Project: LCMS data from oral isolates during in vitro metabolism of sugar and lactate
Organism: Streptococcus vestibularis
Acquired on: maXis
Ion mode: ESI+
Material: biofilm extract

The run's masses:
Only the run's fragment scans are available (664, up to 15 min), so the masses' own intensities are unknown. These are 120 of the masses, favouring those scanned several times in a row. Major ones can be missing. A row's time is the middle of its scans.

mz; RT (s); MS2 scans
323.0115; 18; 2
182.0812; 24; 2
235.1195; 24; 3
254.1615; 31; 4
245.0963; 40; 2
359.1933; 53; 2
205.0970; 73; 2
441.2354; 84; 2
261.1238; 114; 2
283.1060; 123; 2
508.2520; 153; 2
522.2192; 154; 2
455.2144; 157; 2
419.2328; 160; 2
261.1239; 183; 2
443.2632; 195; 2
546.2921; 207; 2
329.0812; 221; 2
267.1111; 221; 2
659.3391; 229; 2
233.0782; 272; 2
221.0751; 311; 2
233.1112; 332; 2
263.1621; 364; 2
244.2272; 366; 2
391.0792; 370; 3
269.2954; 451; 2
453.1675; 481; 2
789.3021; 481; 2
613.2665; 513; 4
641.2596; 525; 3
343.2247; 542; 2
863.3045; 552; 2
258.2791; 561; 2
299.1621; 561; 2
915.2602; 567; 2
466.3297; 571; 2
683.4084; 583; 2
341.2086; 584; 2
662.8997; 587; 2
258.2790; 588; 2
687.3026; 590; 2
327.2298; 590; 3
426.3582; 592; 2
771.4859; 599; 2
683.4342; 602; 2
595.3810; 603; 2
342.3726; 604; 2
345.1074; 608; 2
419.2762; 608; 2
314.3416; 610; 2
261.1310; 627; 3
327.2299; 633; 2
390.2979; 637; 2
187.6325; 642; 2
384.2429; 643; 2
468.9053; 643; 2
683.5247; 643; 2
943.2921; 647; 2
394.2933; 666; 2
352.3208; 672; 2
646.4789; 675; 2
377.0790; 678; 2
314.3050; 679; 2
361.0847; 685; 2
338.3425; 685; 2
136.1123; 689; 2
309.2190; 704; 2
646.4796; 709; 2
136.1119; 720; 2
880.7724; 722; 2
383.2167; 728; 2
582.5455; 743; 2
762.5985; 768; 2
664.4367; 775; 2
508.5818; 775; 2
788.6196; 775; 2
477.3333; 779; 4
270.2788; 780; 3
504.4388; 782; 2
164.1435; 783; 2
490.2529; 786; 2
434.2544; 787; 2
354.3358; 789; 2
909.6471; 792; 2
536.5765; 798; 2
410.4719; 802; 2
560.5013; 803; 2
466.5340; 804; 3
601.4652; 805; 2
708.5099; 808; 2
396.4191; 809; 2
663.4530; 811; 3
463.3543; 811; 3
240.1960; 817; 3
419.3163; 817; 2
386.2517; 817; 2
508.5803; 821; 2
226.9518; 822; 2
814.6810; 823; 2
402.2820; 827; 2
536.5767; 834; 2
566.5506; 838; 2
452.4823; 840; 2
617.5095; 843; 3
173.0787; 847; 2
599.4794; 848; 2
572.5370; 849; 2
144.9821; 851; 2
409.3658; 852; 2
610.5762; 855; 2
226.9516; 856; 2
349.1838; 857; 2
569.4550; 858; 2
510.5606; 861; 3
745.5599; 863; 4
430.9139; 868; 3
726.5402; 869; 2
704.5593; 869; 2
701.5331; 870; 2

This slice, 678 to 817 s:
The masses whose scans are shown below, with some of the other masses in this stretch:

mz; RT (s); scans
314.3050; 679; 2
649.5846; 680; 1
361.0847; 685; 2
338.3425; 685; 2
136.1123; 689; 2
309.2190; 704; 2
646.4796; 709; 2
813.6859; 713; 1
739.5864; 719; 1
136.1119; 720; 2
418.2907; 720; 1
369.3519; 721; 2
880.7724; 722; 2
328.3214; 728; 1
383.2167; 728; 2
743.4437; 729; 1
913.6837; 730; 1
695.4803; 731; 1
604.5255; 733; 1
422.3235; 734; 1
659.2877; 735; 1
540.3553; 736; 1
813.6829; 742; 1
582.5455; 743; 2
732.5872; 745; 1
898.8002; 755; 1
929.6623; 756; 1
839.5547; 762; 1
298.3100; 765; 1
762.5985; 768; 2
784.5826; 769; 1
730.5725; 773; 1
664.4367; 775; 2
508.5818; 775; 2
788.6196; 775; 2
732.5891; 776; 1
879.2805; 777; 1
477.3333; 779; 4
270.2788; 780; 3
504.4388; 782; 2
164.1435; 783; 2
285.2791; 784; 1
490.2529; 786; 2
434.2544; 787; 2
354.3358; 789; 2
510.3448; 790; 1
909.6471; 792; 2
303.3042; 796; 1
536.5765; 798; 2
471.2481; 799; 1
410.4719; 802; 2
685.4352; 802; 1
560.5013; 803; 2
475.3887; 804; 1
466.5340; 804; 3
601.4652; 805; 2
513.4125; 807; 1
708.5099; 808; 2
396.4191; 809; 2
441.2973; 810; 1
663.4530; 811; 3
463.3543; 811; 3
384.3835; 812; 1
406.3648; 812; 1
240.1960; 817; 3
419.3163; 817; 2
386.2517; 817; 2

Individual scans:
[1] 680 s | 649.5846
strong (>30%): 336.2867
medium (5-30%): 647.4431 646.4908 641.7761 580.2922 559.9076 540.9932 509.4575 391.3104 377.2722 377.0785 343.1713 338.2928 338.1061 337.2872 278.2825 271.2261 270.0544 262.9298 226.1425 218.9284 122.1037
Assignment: Tentative composition C38H78N2NaO4+. Another ion of the same compound would help confirm this.
Peak formulas, by exact mass: 271.2261 = C16H31O3+

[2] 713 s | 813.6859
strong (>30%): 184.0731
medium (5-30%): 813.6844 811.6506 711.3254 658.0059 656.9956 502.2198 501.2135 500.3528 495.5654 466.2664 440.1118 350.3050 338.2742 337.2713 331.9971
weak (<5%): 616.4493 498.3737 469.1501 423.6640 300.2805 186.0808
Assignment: [M+H]+ of SM 42:2;O2, C47H93N2O6P (rule-based lipid annotation).
Peak formulas, by exact mass: 813.6844 = C47H94N2O6P+ (precursor) | 500.3528 = C27H51NO5P+ | 495.5654 = C33H71N2+ | 350.3050 = C22H40NO2+

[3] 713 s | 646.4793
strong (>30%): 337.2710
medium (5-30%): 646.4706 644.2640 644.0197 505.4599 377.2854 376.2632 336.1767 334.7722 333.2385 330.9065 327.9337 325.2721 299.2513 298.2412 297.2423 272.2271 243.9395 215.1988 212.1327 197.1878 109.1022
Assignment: Tentative composition C35H69NO7P+.
Peak formulas, by exact mass: 505.4599 = C33H61O3+ | 376.2632 = C19H39NO4P+ | 337.2710 = C21H37O3+ | 333.2385 = C21H33O3+ | 325.2721 = C20H37O3+ | 297.2423 = C18H33O3+ | 215.1988 = C13H27O2+ | 197.1878 = C13H25O+ | 109.1022 = C8H13+

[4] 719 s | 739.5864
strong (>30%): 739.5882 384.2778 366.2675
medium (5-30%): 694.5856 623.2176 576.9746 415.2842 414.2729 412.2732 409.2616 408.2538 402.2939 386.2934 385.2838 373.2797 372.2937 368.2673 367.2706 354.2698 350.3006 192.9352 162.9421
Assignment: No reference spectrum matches. Candidate ion formulas, none certain: C42H79N2O8+, score 0.09.

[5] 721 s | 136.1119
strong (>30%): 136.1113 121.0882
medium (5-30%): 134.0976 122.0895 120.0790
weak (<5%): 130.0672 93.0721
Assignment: Ion formula C9H14N+; adduct and structure open.
Peak formulas, by exact mass: 136.1113 = C9H14N+ (precursor) | 120.0790 = C8H10N+ loss of CH4

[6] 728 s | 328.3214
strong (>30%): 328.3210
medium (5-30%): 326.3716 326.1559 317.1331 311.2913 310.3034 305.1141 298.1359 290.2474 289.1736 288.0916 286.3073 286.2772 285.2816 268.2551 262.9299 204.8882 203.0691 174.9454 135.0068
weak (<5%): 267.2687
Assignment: Tentative composition C20H42NO2+.

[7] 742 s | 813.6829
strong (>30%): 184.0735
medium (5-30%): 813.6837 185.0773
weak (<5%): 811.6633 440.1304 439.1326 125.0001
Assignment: [M+H]+ of SM 42:2;O2, C47H93N2O6P (rule-based lipid annotation).

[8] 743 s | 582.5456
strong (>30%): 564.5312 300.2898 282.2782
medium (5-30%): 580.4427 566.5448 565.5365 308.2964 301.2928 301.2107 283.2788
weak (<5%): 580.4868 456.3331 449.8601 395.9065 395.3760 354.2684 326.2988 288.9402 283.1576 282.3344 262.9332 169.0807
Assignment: C36H72NO4+; most likely C36H71NO4 as [M+H]+. No structure assigned.
Peak formulas, by exact mass: 564.5312 = C36H70NO3+ loss of H2O | 308.2964 = C20H38NO+ | 300.2898 = C18H38NO2+ | 282.2782 = C18H36NO+

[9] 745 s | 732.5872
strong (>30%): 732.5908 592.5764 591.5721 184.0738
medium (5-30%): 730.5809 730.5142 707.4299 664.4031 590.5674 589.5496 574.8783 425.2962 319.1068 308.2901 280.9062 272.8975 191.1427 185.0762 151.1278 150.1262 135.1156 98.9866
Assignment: Tentative composition C41H83NO7P+. A better scan would help confirm this.
Peak formulas, by exact mass: 732.5908 = C41H83NO7P+ (precursor) | 591.5721 = C39H75O3+ | 590.5674 = C35H77NO3P+ | 191.1427 = C13H19O+ | 150.1262 = C10H16N+ | 135.1156 = C10H15+

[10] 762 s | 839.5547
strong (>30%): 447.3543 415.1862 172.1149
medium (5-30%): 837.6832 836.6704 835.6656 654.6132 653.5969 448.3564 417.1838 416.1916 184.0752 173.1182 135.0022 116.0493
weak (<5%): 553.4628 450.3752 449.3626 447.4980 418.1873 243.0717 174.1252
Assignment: Tentative composition C48H81NaO8P+. Another ion of the same compound would help confirm this.

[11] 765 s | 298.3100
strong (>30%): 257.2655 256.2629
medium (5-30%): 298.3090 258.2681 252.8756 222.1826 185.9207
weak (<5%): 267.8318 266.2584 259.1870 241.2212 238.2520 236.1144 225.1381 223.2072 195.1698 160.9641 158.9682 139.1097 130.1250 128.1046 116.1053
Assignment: C19H40NO+; most likely C19H39NO as [M+H]+. No structure assigned. A better scan would help confirm this.
Peak formulas, by exact mass: 298.3090 = C19H40NO+ (precursor) | 256.2629 = C16H34NO+ loss of C3H6 | 116.1053 = C6H14NO+
Ranked candidates for C19H39NO [M+H]+: Hexadecanoic acid propylamide, CCCCCCCCCCCCCCCC(=O)NCCC (0.37) | not listed (0.63)

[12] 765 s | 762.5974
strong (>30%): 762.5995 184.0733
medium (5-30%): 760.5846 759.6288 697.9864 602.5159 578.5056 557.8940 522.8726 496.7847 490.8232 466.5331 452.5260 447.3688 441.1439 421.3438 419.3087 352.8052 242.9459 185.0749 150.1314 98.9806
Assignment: C42H85NO8P+; most likely C42H84NO8P as [M+H]+. No structure assigned. A better scan would help confirm this.
Peak formulas, by exact mass: 762.5995 = C42H85NO8P+ (precursor) | 466.5331 = C32H68N+ | 421.3438 = C23H50O4P+

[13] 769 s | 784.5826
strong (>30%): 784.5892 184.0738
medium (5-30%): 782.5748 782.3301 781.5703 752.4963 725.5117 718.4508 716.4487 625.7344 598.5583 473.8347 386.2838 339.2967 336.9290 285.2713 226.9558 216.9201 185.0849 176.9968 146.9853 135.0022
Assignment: Comes out with scan 12, and together they fit one molecule, C42H84NO8P, as [M+H]+ there and [M+Na]+ here. Without that clue: C44H83NO8P+; most likely C44H82NO8P as [M+H]+. No structure assigned. A better scan would help confirm this.
Peak formulas, by exact mass: 784.5892 = C44H83NO8P+ (precursor) | 725.5117 = C41H74O8P+ loss of C3H9N | 598.5583 = C40H72NO2+ | 146.9853 = C4H4O4P+

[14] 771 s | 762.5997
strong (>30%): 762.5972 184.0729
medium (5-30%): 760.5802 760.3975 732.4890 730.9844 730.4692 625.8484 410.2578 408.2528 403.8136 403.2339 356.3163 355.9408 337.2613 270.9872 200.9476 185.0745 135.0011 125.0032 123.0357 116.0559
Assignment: Fragments are those of a phosphatidylcholine. Mass fits PC 34:0, C42H84NO8P, as [M+H]+.
Peak formulas, by exact mass: 762.5972 = C42H85NO8P+ (precursor) | 356.3163 = C21H42NO3+ | 184.0729 = C5H15NO4P+

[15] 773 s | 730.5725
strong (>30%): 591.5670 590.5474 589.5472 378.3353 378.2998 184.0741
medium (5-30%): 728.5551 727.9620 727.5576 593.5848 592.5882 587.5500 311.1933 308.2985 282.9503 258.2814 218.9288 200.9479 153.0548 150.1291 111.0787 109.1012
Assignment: Tentative composition C41H81NO7P+. A better scan would help confirm this.
Peak formulas, by exact mass: 593.5848 = C39H77O3+ | 587.5500 = C36H76O3P+ | 378.3353 = C24H44NO2+ | 378.2998 = C23H40NO3+ | 258.2814 = C16H36NO+ | 153.0548 = C8H9O3+ | 150.1291 = C10H16N+ | 111.0787 = C7H11O+ | 109.1012 = C8H13+

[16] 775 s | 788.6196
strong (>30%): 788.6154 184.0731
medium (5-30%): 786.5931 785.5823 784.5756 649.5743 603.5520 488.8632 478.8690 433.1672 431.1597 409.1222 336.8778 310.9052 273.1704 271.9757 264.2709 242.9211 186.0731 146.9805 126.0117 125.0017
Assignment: C44H87NO8P+; most likely C44H86NO8P as [M+H]+. No structure assigned.
Peak formulas, by exact mass: 788.6154 = C44H87NO8P+ (precursor) | 273.1704 = C14H25O5+ | 264.2709 = C18H34N+

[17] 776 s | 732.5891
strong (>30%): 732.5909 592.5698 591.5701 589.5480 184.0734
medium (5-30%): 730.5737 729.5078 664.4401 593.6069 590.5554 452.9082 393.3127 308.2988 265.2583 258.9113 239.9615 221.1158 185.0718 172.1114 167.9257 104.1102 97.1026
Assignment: Tentative composition C41H83NO7P+. A better scan would help confirm this.
Peak formulas, by exact mass: 732.5909 = C41H83NO7P+ (precursor) | 591.5701 = C39H75O3+ | 221.1158 = C13H17O3+ | 172.1114 = C12H14N+ | 97.1026 = C7H13+

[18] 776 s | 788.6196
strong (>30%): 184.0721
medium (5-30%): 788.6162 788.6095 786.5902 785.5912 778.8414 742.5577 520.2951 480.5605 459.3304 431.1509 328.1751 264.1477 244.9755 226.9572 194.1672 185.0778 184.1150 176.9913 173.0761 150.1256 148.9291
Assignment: phosphatidylcholine; PC 36:1; C44H86NO8P; [M+H]+. Sum composition; the individual chains are not resolved.
Peak formulas, by exact mass: 788.6162 = C44H87NO8P+ (precursor) | 788.6095 = C44H87NO8P+ (precursor) | 184.0721 = C5H15NO4P+ | 150.1256 = C10H16N+

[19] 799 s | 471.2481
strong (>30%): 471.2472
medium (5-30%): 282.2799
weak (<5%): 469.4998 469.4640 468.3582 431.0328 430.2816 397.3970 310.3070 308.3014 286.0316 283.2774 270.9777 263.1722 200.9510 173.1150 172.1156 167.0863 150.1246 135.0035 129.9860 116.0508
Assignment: Tentative composition C25H40N2NaOS2+. Another ion of the same compound would help confirm this.

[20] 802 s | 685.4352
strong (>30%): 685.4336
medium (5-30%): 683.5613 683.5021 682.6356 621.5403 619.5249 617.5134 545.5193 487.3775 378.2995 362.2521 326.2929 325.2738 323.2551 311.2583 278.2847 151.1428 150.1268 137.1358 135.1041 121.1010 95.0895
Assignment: Tentative composition C42H63NaO4P+. Another ion of the same compound would help confirm this.

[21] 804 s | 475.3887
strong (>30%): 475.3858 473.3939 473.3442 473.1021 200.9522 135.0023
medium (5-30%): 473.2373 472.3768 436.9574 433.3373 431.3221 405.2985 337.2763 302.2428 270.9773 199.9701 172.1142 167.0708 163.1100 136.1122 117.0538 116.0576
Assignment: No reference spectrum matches. No confident formula. Neutral losses: C3H6 to 433.3373. Small ions: 117.0538 C5H9O3+.

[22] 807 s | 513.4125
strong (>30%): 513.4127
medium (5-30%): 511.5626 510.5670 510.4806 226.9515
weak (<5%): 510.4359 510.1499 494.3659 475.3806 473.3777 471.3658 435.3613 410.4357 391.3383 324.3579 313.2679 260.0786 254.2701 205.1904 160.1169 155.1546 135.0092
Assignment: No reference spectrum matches. No confident formula. Neutral losses: C3H6 to 471.3658, C6H6 to 435.3613. Small ions: 155.1546 C9H19N2+.

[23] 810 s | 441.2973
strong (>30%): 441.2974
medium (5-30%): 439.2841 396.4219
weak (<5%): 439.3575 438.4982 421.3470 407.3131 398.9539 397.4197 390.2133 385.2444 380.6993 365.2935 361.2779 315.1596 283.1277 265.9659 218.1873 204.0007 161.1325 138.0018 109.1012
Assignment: Tentative composition C26H42NaO4+. Another ion of the same compound would help confirm this.

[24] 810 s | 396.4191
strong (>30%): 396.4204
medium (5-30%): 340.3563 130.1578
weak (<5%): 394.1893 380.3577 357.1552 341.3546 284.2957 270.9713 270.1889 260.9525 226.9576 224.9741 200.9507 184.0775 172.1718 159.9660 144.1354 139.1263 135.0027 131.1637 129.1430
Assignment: Tentative composition C26H54NO+. A better scan would help confirm this.
Peak formulas, by exact mass: 396.4204 = C26H54NO+ (precursor) | 340.3563 = C22H46NO+ loss of C4H8 | 284.2957 = C18H38NO+ | 130.1578 = C8H20N+
Ranked candidates for C26H53NO [M+H]+: N,N-dibutyloctadecanamide, CCCCCCCCCCCCCCCCCC(=O)N(CCCC)CCCC (0.14) | not listed (0.86)

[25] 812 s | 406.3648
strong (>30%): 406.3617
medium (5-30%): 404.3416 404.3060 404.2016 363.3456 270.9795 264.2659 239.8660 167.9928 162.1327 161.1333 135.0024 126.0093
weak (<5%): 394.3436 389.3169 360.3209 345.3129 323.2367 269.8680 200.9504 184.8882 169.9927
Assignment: Tentative composition C24H49NNaO2+. Another ion of the same compound would help confirm this.

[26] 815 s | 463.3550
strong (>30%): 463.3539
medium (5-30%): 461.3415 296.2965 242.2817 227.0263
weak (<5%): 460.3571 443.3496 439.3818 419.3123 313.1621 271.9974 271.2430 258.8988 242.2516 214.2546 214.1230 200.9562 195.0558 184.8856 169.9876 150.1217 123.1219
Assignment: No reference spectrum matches. Candidate ion formulas, none certain: C27H47N2O4+, score 0.12. Neutral losses: HF to 443.3496. Small ions: 150.1217 C5H16N3O2+.

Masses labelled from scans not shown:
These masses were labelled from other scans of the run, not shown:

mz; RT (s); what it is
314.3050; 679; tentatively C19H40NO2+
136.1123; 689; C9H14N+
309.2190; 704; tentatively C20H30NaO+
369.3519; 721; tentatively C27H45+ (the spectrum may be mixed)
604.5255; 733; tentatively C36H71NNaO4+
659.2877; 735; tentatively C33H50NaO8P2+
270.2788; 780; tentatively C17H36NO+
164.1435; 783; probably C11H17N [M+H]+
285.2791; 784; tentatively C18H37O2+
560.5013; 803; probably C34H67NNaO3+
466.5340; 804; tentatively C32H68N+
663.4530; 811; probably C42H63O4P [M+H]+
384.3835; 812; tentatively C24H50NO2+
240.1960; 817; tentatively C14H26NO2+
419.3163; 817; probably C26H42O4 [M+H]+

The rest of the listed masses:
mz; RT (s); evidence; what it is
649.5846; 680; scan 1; tentatively C38H78N2NaO4+
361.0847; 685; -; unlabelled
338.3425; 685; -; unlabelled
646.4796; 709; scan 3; tentatively C35H69NO7P+
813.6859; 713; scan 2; SM 42:2;O2, C47H93N2O6P [M+H]+
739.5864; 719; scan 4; unlabelled
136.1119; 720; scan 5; C9H14N+
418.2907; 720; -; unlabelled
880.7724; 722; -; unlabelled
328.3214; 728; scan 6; tentatively C20H42NO2+
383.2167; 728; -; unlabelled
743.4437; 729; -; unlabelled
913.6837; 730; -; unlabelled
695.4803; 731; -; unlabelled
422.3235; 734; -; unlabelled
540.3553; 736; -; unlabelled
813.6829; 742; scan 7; SM 42:2;O2, C47H93N2O6P [M+H]+
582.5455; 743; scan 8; probably C36H71NO4 [M+H]+
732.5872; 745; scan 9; tentatively C41H83NO7P+
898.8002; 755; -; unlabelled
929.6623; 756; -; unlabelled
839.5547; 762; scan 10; tentatively C48H81NaO8P+
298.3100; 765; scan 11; probably C19H39NO [M+H]+
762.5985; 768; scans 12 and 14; PC 34:0, C42H84NO8P [M+H]+
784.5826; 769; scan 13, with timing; probably C44H82NO8P [M+H]+, though it may just be [M+Na]+ of the molecule that gives 762.5985 (PC 34:0)
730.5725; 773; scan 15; tentatively C41H81NO7P+
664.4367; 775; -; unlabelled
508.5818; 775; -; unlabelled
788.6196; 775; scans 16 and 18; PC 36:1, C44H86NO8P [M+H]+
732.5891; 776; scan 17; tentatively C41H83NO7P+
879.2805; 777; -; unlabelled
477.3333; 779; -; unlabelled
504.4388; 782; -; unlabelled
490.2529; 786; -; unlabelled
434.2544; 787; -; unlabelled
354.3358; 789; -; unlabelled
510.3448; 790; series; probably an ethoxylated polymer, one of a series 44.026 Da apart in neutral mass
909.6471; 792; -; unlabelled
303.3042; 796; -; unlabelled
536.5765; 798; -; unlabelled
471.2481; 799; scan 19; tentatively C25H40N2NaOS2+
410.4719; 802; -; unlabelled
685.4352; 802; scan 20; tentatively C42H63NaO4P+
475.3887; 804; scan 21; unlabelled
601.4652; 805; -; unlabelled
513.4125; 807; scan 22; unlabelled
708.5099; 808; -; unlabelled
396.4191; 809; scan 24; tentatively C26H54NO+
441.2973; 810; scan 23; tentatively C26H42NaO4+
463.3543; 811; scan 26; unlabelled
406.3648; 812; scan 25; tentatively C24H49NNaO2+
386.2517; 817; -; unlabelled